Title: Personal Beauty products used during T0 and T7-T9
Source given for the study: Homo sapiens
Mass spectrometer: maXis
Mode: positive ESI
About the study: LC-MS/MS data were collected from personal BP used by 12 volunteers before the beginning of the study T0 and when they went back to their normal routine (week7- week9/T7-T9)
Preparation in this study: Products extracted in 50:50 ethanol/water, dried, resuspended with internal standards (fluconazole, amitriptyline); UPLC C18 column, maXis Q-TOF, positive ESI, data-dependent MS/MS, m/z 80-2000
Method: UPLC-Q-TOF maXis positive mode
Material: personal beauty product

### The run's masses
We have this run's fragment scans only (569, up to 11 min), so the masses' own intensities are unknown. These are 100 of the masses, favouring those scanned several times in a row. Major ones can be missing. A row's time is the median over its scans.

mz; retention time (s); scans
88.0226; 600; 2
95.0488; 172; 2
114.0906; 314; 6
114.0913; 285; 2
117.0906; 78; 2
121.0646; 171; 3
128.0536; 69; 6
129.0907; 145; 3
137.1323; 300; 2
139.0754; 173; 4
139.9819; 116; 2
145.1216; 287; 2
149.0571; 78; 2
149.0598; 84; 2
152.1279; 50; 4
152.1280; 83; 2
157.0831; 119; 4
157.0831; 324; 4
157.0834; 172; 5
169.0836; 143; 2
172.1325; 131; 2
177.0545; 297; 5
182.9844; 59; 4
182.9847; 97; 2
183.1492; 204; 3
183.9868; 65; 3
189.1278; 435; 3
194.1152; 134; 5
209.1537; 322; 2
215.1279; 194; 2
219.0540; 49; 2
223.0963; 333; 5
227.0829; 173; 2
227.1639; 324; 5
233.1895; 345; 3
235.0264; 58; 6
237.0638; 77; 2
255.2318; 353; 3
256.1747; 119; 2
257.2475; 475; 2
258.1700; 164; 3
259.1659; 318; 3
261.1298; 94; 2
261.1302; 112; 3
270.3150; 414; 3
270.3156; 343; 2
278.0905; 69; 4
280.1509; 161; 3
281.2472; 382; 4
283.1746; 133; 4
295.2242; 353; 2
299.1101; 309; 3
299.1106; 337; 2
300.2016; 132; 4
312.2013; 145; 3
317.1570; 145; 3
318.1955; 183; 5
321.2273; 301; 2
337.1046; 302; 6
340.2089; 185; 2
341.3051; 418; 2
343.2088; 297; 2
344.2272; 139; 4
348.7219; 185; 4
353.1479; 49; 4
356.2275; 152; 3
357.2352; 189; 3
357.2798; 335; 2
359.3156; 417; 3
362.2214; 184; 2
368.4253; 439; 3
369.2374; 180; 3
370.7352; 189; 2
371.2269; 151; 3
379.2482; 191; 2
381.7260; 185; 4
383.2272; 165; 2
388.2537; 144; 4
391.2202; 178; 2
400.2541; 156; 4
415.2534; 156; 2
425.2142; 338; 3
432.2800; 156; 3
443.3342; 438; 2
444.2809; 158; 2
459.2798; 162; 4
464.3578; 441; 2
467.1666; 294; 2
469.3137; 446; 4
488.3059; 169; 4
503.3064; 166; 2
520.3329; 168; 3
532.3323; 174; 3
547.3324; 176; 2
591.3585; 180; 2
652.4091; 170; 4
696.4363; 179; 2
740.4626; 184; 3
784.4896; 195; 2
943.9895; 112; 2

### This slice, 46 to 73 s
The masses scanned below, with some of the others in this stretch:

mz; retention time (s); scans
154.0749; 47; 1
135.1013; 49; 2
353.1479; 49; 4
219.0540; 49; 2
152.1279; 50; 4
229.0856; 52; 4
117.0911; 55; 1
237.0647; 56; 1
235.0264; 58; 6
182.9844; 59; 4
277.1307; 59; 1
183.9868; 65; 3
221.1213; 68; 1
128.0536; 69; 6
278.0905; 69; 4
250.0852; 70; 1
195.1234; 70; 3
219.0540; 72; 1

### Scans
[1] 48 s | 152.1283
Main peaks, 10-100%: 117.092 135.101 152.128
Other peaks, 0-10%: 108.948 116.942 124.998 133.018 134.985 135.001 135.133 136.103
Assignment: Ion C6H18NO3+, likely [M+NH4]+ of C6H14O3; structure open.
Structure candidates for C6H14O3 [M+NH4]+, most likely first: 0.17 1,1'-oxydi-2-propanol, CC(O)COCC(C)O; 0.12 poly(propylene glycol) macromolecule, CC(O)COC(C)CO; 0.07 3-(3-hydroxypropoxy)propan-1-ol, OCCCOCCCO; 0.64 none of these
Peaks: 117.092: C6H13O2+ (loss of H2O + NH3); 135.101: C6H15O3+ (loss of NH3); 152.128: C6H18NO3+ (precursor)

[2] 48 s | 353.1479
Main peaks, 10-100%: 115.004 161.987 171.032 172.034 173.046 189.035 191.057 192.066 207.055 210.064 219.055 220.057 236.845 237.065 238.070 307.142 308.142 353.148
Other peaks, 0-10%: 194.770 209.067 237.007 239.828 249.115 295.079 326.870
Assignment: Ion formula probably C20H21N2O4+.
Peaks: 192.066: C10H10NO3+; 207.055: C13H7N2O+; 237.065: C14H9N2O2+; 307.142: C19H19N2O2+ (loss of CH2O2); 353.148: C20H21N2O4+ (precursor)

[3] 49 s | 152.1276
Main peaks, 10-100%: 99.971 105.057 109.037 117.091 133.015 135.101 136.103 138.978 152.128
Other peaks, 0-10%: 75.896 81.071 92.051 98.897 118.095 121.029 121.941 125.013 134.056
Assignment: Ion C6H18NO3+, likely [M+NH4]+ of C6H14O3; structure open. A better scan would help confirm this.
Structure candidates for C6H14O3 [M+NH4]+, most likely first: 0.12 1,1'-oxydi-2-propanol, CC(O)COCC(C)O; 0.09 2-(2-Ethoxyethoxy)ethanol, CCOCCOCCO; 0.79 none of these
Peaks: 81.071: C6H9+; 117.091: C6H13O2+ (loss of H2O + NH3); 135.101: C6H15O3+ (loss of NH3); 152.128: C6H18NO3+ (precursor)

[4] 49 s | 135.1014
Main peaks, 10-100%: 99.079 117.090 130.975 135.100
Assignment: Elutes with scan 1, and together they fit one molecule, C6H14O3, as [M+NH4]+ there and [M+H]+ here. The ion is then C6H15O3+.
Structure candidates for C6H14O3 [M+H]+, most likely first: 0.07 3-(hydroxymethyl)pentane-2,4-diol, CC(O)C(CO)C(C)O; 0.04 3-methylpentane-1,2,4-triol, CC(O)C(C)C(O)CO; 0.04 3-methylpentane-1,3,4-triol, CC(O)C(C)(O)CCO; 0.85 none of these
Peaks: 117.090: C6H13O2+ (loss of H2O); 135.100: C6H15O3+ (precursor)

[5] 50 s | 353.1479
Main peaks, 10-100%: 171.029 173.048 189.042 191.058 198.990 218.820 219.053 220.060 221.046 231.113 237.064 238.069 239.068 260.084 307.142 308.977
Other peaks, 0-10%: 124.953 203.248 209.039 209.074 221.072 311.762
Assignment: Ion formula probably C20H21N2O4+.
Peaks: 220.060: C11H10NO4+; 221.072: C14H9N2O+; 231.113: C13H15N2O2+; 237.064: C14H9N2O2+; 307.142: C19H19N2O2+ (loss of CH2O2)

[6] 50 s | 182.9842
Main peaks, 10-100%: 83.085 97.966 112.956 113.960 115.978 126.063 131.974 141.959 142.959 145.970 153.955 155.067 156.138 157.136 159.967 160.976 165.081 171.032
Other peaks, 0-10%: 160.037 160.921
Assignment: Likely inorganic or metal-containing ion. A better scan would help confirm this.

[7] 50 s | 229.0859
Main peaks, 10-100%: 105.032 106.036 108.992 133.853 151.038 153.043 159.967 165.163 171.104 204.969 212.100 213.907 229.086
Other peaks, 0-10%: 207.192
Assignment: Ion C14H13O3+, likely [M+H]+ of C14H12O3; structure open.

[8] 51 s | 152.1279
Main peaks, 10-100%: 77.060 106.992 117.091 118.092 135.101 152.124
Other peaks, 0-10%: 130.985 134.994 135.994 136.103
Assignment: Ion C6H18NO3+, likely [M+NH4]+ of C6H14O3; structure open.
Structure candidates for C6H14O3 [M+NH4]+, most likely first: 0.17 1,1'-oxydi-2-propanol, CC(O)COCC(C)O; 0.12 poly(propylene glycol) macromolecule, CC(O)COC(C)CO; 0.07 3-(3-hydroxypropoxy)propan-1-ol, OCCCOCCCO; 0.64 none of these
Peaks: 77.060: C3H9O2+ (loss of C3H9NO); 117.091: C6H13O2+ (loss of H2O + NH3); 135.101: C6H15O3+ (loss of NH3)

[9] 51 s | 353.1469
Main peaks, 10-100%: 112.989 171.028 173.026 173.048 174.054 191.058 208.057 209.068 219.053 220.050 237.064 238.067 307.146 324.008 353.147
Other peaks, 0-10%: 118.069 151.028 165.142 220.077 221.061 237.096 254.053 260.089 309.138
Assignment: Ion formula probably C20H21N2O4+.
Peaks: 174.054: C10H8NO2+; 220.077: C15H10NO+; 237.064: C14H9N2O2+; 260.089: C14H14NO4+ (loss of C6H7N); 307.146: C19H19N2O2+ (loss of CH2O2); 353.147: C20H21N2O4+ (precursor)

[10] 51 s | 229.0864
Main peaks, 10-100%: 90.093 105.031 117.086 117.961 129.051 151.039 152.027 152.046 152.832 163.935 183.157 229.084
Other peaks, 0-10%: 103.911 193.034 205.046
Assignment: Ion C14H13O3+, likely [M+H]+ of C14H12O3; structure open.

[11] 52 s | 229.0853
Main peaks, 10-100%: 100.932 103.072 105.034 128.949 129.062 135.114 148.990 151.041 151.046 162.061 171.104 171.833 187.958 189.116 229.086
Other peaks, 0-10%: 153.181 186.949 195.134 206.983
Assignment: Composition C14H13O3+; not identified further. A better scan would help confirm this. Some main peaks are unassigned, so the spectrum may be mixed.

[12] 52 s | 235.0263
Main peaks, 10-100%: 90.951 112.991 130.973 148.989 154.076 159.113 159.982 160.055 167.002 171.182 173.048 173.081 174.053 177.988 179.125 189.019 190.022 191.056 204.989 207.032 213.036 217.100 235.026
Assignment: Losses from the precursor: CO to 207.032, CH2O2 to 189.019.

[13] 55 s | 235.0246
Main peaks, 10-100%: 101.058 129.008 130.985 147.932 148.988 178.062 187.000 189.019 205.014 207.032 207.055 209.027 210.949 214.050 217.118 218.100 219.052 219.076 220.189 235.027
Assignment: Losses from the precursor: CH2O to 205.014, CH2O2 to 189.019.

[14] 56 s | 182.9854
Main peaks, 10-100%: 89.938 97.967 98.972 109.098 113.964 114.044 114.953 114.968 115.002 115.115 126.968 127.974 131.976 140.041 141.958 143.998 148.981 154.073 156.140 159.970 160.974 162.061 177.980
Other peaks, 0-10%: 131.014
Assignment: Likely inorganic or metal-containing ion. A better scan would help confirm this.

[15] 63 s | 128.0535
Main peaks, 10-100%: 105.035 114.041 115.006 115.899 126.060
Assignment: Ion formula probably C6H10NS+. A better scan would help confirm this. Some main peaks are unassigned, so the spectrum may be mixed.

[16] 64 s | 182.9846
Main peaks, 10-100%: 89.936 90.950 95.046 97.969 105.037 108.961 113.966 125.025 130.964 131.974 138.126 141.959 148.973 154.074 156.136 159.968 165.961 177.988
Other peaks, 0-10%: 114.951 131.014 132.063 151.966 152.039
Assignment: Likely inorganic or metal-containing ion. A better scan would help confirm this.

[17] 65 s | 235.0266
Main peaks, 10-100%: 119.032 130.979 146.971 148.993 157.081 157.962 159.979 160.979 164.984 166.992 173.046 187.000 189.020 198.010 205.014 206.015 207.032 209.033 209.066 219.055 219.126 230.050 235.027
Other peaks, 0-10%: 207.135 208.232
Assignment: Losses from the precursor: CO to 207.032, CH2O2 to 189.020.

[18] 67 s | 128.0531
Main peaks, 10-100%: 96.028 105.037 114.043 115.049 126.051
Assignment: Ion formula probably C6H10NS+. A better scan would help confirm this. Some main peaks are unassigned, so the spectrum may be mixed.

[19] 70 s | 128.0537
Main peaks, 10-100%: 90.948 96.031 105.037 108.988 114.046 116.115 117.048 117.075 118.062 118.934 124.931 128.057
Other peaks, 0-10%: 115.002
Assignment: Ion formula probably C6H10NS+. A better scan would help confirm this. Some main peaks are unassigned, so the spectrum may be mixed.

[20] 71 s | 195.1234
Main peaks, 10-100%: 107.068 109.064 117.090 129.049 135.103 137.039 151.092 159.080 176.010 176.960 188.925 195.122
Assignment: Ion formula probably C8H19O5+.

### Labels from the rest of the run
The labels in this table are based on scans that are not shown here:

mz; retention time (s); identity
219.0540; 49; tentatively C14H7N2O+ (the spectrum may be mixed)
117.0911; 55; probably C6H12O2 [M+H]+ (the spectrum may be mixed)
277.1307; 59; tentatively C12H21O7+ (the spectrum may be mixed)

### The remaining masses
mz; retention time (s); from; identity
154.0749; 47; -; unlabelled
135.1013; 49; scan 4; probably C6H14O3 [M+H]+
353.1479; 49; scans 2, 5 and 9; tentatively C20H21N2O4+
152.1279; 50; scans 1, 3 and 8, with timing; probably [M+NH4]+ of the molecule that gives 135.1013 (C6H14O3)
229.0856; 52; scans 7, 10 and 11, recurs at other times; probably C14H12O3 [M+H]+ (perhaps background, or a peak's tail)
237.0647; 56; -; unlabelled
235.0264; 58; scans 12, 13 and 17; unlabelled
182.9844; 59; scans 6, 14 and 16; probably an inorganic or metal-containing ion
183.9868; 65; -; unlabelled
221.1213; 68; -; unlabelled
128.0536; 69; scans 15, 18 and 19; tentatively C6H10NS+ (the spectrum may be mixed)
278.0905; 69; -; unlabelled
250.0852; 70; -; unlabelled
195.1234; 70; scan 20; tentatively C8H19O5+
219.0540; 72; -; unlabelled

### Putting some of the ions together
- At 49 s, 2 masses probably come from one molecule, C6H14O3: 135.1013 [M+H]+ and 152.1279 [M+NH4]+.